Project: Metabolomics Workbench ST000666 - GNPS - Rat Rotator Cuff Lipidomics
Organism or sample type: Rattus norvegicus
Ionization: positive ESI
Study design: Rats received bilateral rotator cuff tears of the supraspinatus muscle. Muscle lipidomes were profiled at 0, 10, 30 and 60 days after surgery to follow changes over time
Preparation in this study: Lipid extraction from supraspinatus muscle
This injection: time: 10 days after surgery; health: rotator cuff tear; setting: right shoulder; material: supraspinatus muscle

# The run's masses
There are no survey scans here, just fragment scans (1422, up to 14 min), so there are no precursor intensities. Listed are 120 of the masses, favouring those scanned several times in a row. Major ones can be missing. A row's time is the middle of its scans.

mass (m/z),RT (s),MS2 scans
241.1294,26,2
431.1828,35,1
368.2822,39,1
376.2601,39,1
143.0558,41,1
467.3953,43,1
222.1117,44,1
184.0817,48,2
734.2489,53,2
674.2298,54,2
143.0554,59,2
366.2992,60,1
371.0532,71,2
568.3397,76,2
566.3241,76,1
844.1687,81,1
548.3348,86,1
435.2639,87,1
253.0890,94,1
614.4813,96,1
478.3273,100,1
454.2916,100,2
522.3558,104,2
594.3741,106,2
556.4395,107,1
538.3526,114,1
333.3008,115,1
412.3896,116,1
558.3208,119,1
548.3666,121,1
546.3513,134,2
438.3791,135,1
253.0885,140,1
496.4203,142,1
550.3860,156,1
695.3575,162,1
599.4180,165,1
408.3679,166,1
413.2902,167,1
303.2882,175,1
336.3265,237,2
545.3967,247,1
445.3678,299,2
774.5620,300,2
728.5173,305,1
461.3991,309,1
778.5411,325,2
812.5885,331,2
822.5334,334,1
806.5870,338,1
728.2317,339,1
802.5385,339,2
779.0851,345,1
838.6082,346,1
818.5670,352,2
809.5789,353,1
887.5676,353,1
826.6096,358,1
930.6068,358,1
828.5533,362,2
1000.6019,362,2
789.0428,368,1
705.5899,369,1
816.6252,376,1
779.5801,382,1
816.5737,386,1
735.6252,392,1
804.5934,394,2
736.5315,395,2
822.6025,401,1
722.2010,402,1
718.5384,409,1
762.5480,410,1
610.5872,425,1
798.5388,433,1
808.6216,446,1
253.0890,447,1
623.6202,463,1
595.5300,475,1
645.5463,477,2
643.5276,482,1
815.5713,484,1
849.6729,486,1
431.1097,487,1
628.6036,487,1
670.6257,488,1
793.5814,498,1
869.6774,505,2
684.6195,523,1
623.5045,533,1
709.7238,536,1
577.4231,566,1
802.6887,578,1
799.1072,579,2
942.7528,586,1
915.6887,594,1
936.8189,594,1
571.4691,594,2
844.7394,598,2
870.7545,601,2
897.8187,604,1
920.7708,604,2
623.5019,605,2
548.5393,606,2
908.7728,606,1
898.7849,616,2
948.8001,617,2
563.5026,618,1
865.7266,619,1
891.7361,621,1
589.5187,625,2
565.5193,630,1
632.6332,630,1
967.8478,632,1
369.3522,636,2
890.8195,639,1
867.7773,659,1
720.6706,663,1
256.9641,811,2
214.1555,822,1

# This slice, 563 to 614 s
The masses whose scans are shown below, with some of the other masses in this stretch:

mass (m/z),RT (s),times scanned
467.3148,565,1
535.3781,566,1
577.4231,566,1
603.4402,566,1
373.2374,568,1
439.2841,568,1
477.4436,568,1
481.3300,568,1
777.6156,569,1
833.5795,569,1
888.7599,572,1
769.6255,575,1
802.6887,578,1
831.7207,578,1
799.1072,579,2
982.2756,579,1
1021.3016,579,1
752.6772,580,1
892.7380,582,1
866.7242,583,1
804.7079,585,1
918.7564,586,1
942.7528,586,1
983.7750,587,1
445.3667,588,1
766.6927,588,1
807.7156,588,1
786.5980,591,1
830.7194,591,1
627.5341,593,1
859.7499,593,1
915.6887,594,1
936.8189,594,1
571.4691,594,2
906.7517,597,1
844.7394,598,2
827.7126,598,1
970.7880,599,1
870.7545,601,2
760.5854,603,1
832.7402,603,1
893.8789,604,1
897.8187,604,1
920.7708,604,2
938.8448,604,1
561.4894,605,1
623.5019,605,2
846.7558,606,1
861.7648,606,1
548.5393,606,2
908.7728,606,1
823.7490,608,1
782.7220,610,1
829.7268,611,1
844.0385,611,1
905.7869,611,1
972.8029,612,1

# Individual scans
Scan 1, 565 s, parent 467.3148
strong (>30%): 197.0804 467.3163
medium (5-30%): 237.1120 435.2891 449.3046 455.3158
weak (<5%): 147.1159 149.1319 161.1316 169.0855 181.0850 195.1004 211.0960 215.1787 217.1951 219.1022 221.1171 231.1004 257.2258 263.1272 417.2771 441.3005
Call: Level 4: C30H43O4+.
Peaks:
  m/z 161.1316 C12H17+
  m/z 181.0850 C10H13O3+
  m/z 197.0804 C10H13O4+
  m/z 211.0960 C11H15O4+
  m/z 215.1787 C16H23+
  m/z 217.1951 C16H25+
  m/z 231.1004 C14H15O3+
  m/z 237.1120 C13H17O4+
  m/z 263.1272 C15H19O4+
  m/z 435.2891 C29H39O3+ loss of CH4O
  m/z 441.3005 C28H41O4+ loss of C2H2
  m/z 449.3046 C30H41O3+ loss of H2O
  m/z 467.3163 precursor

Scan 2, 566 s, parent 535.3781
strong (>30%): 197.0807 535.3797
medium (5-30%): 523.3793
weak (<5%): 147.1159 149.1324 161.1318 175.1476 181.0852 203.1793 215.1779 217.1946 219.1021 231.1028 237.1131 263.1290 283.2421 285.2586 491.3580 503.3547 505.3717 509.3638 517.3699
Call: Precursor ion composition C35H51O4+; no structure assigned.
Peaks:
  m/z 197.0807 C10H13O4+
  m/z 237.1131 C13H17O4+
  m/z 503.3547 C34H47O3+ loss of CH4O
  m/z 509.3638 C33H49O4+ loss of C2H2
  m/z 517.3699 C35H49O3+ loss of H2O
  m/z 535.3797 precursor

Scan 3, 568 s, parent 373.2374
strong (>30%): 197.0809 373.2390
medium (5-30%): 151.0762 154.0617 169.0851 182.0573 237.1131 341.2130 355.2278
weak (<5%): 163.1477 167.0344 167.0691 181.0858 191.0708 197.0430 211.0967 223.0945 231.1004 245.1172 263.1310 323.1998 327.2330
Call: Composition C23H33O4+; not identified further. Confidence 0.98.
Peaks:
  m/z 151.0762 C9H11O2+
  m/z 154.0617 C8H10O3+•
  m/z 169.0851 C9H13O3+
  m/z 182.0573 C9H10O4+•
  m/z 197.0809 C10H13O4+
  m/z 237.1131 C13H17O4+
  m/z 323.1998 C22H27O2+
  m/z 327.2330 C22H31O2+ loss of CH2O2
  m/z 341.2130 C22H29O3+ loss of CH4O
  m/z 355.2278 C23H31O3+ loss of H2O
  m/z 373.2390 precursor

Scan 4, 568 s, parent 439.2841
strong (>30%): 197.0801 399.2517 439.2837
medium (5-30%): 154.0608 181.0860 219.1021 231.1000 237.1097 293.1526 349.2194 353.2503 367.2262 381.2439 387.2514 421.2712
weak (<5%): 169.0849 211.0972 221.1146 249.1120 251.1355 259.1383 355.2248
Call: Best ion formula, uncertain: C28H39O4+. Confidence 0.80.
Peaks:
  m/z 169.0849 C9H13O3+
  m/z 181.0860 C10H13O3+
  m/z 197.0801 C10H13O4+
  m/z 211.0972 C11H15O4+
  m/z 219.1021 C13H15O3+
  m/z 249.1120 C14H17O4+
  m/z 293.1526 C20H21O2+
  m/z 355.2248 C23H31O3+ loss of C5H8O
  m/z 367.2262 C24H31O3+ loss of C4H8O
  m/z 381.2439 C25H33O3+ loss of C3H6O
  m/z 387.2514 C24H35O4+ loss of C4H4
  m/z 399.2517 C25H35O4+ loss of C3H4
  m/z 421.2712 C28H37O3+ loss of H2O
  m/z 439.2837 precursor

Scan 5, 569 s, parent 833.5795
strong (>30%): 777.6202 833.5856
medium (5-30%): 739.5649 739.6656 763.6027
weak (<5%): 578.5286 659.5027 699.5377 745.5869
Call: Best ion formula, uncertain: C47H82N2O8P+.

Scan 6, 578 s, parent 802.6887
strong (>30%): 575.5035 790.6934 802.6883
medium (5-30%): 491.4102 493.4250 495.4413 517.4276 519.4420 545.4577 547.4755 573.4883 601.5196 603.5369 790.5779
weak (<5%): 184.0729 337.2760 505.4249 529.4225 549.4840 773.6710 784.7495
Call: Composition C50H92NO6+; not identified further. Confidence 0.92.
Peaks:
  m/z 491.4102 C31H55O4+
  m/z 493.4250 C31H57O4+
  m/z 495.4413 C31H59O4+
  m/z 517.4276 C33H57O4+
  m/z 519.4420 C33H59O4+
  m/z 545.4577 C35H61O4+
  m/z 547.4755 C35H63O4+
  m/z 573.4883 C37H65O4+
  m/z 575.5035 C37H67O4+
  m/z 601.5196 C39H69O4+
  m/z 603.5369 C39H71O4+
  m/z 773.6710 C49H89O6+ loss of CH3N
  m/z 802.6883 precursor

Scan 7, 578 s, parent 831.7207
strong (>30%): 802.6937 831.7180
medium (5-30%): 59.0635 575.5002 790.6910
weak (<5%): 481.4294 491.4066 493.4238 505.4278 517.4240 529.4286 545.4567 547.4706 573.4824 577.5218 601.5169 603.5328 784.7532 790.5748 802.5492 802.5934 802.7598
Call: Composition C51H95N2O6+; not identified further. Another ion of the same compound would help confirm this. Confidence 0.90.
Peaks:
  m/z 505.4278 C32H57O4+
  m/z 529.4286 C34H57O4+
  m/z 545.4567 C35H61O4+
  m/z 573.4824 C32H65N2O6+
  m/z 577.5218 C37H69O4+
  m/z 790.6910 C49H92NO6+ loss of C2H3N
  m/z 802.6937 C50H92NO6+ loss of CH3N
  m/z 831.7180 precursor

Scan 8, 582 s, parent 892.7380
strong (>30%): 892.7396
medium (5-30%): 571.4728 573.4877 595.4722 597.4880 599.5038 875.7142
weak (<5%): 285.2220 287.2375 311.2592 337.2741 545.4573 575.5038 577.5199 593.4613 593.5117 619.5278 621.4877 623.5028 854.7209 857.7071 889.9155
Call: Composition C57H98NO6+; not identified further. Confidence 1.00.
Peaks:
  m/z 285.2220 C20H29O+
  m/z 287.2375 C20H31O+
  m/z 311.2592 C19H35O3+
  m/z 337.2741 C21H37O3+
  m/z 545.4573 C35H61O4+
  m/z 571.4728 C37H63O4+
  m/z 573.4877 C37H65O4+
  m/z 575.5038 C37H67O4+
  m/z 577.5199 C37H69O4+
  m/z 593.5117 C37H69O5+
  m/z 595.4722 C39H63O4+
  m/z 597.4880 C39H65O4+
  m/z 599.5038 C39H67O4+
  m/z 619.5278 C39H71O5+
  m/z 621.4877 C41H65O4+
  m/z 623.5028 C41H67O4+
  m/z 854.7209 C54H96NO6+ loss of C3H2
  m/z 857.7071 C57H93O5+ loss of H2O + NH3
  m/z 875.7142 C57H95O6+ loss of NH3
  m/z 892.7396 precursor

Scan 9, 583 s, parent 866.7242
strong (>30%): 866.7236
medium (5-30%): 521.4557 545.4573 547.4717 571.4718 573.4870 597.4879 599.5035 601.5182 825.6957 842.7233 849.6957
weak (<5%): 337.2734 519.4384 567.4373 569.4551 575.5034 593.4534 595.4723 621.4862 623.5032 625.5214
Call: Composition C55H96NO6+; not identified further. Confidence 0.99.
Peaks:
  m/z 337.2734 C21H37O3+
  m/z 521.4557 C33H61O4+
  m/z 545.4573 C35H61O4+
  m/z 547.4717 C35H63O4+
  m/z 567.4373 C37H59O4+
  m/z 569.4551 C37H61O4+
  m/z 571.4718 C37H63O4+
  m/z 573.4870 C37H65O4+
  m/z 593.4534 C39H61O4+
  m/z 595.4723 C39H63O4+
  m/z 597.4879 C39H65O4+
  m/z 599.5035 C39H67O4+
  m/z 601.5182 C39H69O4+
  m/z 621.4862 C41H65O4+
  m/z 623.5032 C41H67O4+
  m/z 625.5214 C41H69O4+
  m/z 825.6957 C53H93O6+ loss of C2H3N
  m/z 849.6957 C55H93O6+ loss of NH3
  m/z 866.7236 precursor

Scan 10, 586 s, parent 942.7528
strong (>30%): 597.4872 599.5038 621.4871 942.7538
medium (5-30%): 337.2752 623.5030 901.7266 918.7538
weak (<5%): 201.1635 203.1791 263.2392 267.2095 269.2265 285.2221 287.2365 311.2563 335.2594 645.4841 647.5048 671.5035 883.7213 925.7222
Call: Composition C61H100NO6+; not identified further. Confidence 0.97.
Peaks:
  m/z 285.2221 C20H29O+
  m/z 311.2563 C19H35O3+
  m/z 335.2594 C21H35O3+
  m/z 337.2752 C21H37O3+
  m/z 597.4872 C39H65O4+
  m/z 599.5038 C39H67O4+
  m/z 621.4871 C41H65O4+
  m/z 623.5030 C41H67O4+
  m/z 883.7213 C59H95O5+ loss of C2H5NO
  m/z 901.7266 C59H97O6+ loss of C2H3N
  m/z 925.7222 C61H97O6+ loss of NH3
  m/z 942.7538 precursor

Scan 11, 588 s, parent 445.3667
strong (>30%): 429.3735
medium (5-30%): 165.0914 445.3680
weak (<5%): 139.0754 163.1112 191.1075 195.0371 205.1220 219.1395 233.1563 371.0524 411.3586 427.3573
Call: Composition C29H49O3+; not identified further. This scan alone may not settle the call.

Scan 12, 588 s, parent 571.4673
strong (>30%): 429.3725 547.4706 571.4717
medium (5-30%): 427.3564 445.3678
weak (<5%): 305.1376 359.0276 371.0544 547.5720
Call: Formula candidates: C32H63N2O6+ 0.41. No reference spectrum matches.

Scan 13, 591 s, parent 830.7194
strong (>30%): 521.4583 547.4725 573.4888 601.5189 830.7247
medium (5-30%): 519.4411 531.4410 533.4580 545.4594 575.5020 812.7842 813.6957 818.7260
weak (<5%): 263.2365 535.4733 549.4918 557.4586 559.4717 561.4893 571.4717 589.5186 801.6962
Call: Composition C52H96NO6+; not identified further. Confidence 0.98.
Peaks:
  m/z 519.4411 C33H59O4+
  m/z 521.4583 C33H61O4+
  m/z 531.4410 C34H59O4+
  m/z 533.4580 C34H61O4+
  m/z 535.4733 C34H63O4+
  m/z 545.4594 C35H61O4+
  m/z 547.4725 C35H63O4+
  m/z 549.4918 C35H65O4+
  m/z 557.4586 C36H61O4+
  m/z 559.4717 C36H63O4+
  m/z 561.4893 C36H65O4+
  m/z 571.4717 C37H63O4+
  m/z 573.4888 C37H65O4+
  m/z 575.5020 C37H67O4+
  m/z 589.5186 C38H69O4+
  m/z 601.5189 C39H69O4+
  m/z 801.6962 C51H93O6+ loss of CH3N
  m/z 813.6957 C52H93O6+ loss of NH3
  m/z 830.7247 precursor

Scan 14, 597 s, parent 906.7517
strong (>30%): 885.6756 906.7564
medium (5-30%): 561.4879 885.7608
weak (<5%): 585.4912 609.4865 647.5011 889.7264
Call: Composition C58H100NO6+; not identified further. Much of the strong signal is not assigned to this ion.

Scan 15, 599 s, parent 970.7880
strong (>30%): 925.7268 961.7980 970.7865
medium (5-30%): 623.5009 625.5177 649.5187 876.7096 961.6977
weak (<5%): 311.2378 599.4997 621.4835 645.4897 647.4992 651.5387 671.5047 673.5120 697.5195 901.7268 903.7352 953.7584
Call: Lipid: TG 60:11 (C63H100O6, [M+NH4]+).
Peaks:
  m/z 623.5009 C41H67O4+
  m/z 625.5177 C41H69O4+
  m/z 649.5187 C43H69O4+
  m/z 697.5195 C47H69O4+
  m/z 876.7096 C56H94NO6+ loss of C7H10
  m/z 901.7268 C59H97O6+ loss of C4H7N
  m/z 925.7268 C61H97O6+ loss of C2H7N
  m/z 953.7584 C63H101O6+ loss of NH3
  m/z 970.7865 precursor

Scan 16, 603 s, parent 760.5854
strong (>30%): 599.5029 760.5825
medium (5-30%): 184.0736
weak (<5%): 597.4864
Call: C42H83NO8P+; most likely C42H82NO8P as [M+H]+. No structure assigned. Confidence 0.82.
Peaks:
  m/z 184.0736 C5H15NO4P+
  m/z 599.5029 C39H67O4+
  m/z 760.5825 precursor

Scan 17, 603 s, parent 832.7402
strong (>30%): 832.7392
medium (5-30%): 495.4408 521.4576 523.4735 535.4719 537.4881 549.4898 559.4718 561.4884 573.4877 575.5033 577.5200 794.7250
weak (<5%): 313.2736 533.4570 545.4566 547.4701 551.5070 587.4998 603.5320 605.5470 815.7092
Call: Composition C52H98NO6+; not identified further. Confidence 0.96. Likely class: Glycerolipids.
Peaks:
  m/z 313.2736 C19H37O3+
  m/z 495.4408 C31H59O4+
  m/z 521.4576 C33H61O4+
  m/z 523.4735 C33H63O4+
  m/z 533.4570 C34H61O4+
  m/z 535.4719 C34H63O4+
  m/z 537.4881 C34H65O4+
  m/z 545.4566 C35H61O4+
  m/z 547.4701 C35H63O4+
  m/z 549.4898 C35H65O4+
  m/z 551.5070 C35H67O4+
  m/z 559.4718 C36H63O4+
  m/z 561.4884 C36H65O4+
  m/z 573.4877 C37H65O4+
  m/z 575.5033 C37H67O4+
  m/z 577.5200 C37H69O4+
  m/z 587.4998 C38H67O4+
  m/z 603.5320 C39H71O4+
  m/z 605.5470 C39H73O4+
  m/z 794.7250 C49H96NO6+ loss of C3H2
  m/z 815.7092 C52H95O6+ loss of NH3
  m/z 832.7392 precursor

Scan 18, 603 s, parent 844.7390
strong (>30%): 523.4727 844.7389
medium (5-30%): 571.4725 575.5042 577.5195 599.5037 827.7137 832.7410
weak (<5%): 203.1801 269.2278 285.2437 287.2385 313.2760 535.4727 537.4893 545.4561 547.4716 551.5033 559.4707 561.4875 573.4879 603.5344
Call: Composition C53H98NO6+; not identified further. Confidence 0.99.
Peaks:
  m/z 203.1801 C15H23+
  m/z 269.2278 C20H29+
  m/z 285.2437 C17H33O3+
  m/z 287.2385 C20H31O+
  m/z 523.4727 C33H63O4+
  m/z 535.4727 C34H63O4+
  m/z 537.4893 C34H65O4+
  m/z 545.4561 C35H61O4+
  m/z 547.4716 C35H63O4+
  m/z 551.5033 C35H67O4+
  m/z 559.4707 C36H63O4+
  m/z 561.4875 C36H65O4+
  m/z 571.4725 C37H63O4+
  m/z 573.4879 C37H65O4+
  m/z 575.5042 C37H67O4+
  m/z 577.5195 C37H69O4+
  m/z 599.5037 C39H67O4+
  m/z 603.5344 C39H71O4+
  m/z 827.7137 C53H95O6+ loss of NH3
  m/z 844.7389 precursor

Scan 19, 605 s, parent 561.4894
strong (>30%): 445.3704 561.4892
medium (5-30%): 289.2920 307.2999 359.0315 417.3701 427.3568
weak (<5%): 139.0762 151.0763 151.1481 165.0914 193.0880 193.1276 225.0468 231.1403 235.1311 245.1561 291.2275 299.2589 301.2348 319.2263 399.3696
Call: Best ion formula, uncertain: C36H65O4+. Confidence 0.54.
Peaks:
  m/z 165.0914 C10H13O2+
  m/z 307.2999 C21H39O+
  m/z 417.3701 C28H49O2+
  m/z 445.3704 C29H49O3+
  m/z 561.4892 precursor

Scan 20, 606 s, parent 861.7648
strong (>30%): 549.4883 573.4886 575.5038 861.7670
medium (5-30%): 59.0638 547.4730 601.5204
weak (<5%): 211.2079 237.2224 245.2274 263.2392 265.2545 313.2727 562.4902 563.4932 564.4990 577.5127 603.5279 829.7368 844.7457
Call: Composition C53H101N2O6+; not identified further. Another ion of the same compound would help confirm this. Confidence 0.91.
Peaks:
  m/z 547.4730 C35H63O4+
  m/z 549.4883 C35H65O4+
  m/z 573.4886 C37H65O4+
  m/z 575.5038 C37H67O4+
  m/z 601.5204 C39H69O4+
  m/z 861.7670 precursor

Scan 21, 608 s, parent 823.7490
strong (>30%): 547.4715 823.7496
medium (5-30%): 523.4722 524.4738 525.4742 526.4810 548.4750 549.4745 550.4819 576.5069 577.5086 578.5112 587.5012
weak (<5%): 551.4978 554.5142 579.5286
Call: Best ion formula, uncertain: C50H99N2O6+. Confidence 0.58.
Peaks:
  m/z 523.4722 C33H63O4+
  m/z 526.4810 C32H64NO4+
  m/z 547.4715 C30H63N2O6+
  m/z 550.4819 C34H64NO4+
  m/z 577.5086 C36H67NO4+•
  m/z 578.5112 C36H68NO4+
  m/z 587.5012 C33H67N2O6+
  m/z 823.7496 precursor

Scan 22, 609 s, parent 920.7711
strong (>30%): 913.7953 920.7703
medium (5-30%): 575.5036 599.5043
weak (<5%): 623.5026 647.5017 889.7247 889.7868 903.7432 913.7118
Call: Composition C57H103NNaO6+; not identified further. Another ion of the same compound would help confirm this. Much of the strong signal is not assigned to this ion.

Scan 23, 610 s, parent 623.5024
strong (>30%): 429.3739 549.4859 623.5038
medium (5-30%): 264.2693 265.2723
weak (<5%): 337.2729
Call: Formula candidates: C36H67N2O6+ 0.13. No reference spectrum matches.

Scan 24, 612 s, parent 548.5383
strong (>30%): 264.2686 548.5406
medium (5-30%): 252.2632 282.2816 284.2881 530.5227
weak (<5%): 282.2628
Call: [M+H-H2O]+ of Cer 18:1;O2/18:0, C36H71NO3 (rule-based lipid annotation). Double-bond positions are not determined.
Peaks:
  m/z 264.2686 C18H34N+
  m/z 548.5406 precursor

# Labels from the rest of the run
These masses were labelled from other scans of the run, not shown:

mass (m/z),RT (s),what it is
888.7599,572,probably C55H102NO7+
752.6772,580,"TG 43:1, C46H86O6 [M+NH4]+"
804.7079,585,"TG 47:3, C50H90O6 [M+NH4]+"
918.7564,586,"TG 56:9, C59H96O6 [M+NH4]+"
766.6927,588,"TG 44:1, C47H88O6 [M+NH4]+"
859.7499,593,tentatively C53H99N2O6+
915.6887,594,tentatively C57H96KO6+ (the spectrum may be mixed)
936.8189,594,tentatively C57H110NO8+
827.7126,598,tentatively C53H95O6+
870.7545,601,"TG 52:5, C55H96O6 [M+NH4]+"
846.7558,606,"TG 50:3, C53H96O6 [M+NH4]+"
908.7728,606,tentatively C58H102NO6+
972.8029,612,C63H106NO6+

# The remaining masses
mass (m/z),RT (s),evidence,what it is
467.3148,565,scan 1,C30H43O4+
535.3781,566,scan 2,C35H51O4+
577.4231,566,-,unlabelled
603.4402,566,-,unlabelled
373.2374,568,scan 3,C23H33O4+
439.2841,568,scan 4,tentatively C28H39O4+
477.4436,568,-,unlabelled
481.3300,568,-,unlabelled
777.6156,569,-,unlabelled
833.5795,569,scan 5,tentatively C47H82N2O8P+
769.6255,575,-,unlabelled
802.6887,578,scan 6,C50H92NO6+
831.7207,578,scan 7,probably C51H95N2O6+
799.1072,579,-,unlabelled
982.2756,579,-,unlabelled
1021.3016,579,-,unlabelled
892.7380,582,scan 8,C57H98NO6+
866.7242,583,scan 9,C55H96NO6+
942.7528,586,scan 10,C61H100NO6+
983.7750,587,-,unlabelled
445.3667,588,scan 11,probably C29H49O3+
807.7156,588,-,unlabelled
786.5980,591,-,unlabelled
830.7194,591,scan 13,C52H96NO6+
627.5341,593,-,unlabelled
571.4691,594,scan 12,unlabelled
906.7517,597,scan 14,probably C58H100NO6+ (the spectrum may be mixed)
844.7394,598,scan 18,C53H98NO6+
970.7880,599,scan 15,"TG 60:11, C63H100O6 [M+NH4]+"
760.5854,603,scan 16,probably C42H82NO8P [M+H]+
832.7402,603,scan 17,C52H98NO6+
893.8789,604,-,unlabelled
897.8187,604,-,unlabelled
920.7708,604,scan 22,probably C57H103NNaO6+ (the spectrum may be mixed)
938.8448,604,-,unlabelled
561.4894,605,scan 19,tentatively C36H65O4+
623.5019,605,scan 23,unlabelled
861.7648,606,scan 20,probably C53H101N2O6+
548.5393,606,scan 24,"Cer 18:1;O2/18:0, C36H71NO3 [M+H-H2O]+"
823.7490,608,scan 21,tentatively C50H99N2O6+
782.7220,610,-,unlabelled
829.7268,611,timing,probably [M+H]+ of the molecule that gives 846.7558 (TG 50:3)
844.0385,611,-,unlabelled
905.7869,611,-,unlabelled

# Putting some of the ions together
- At 606 s, 2 masses probably come from one molecule, TG 50:3 (C53H96O6): 846.7558 [M+NH4]+ and 829.7268 [M+H]+.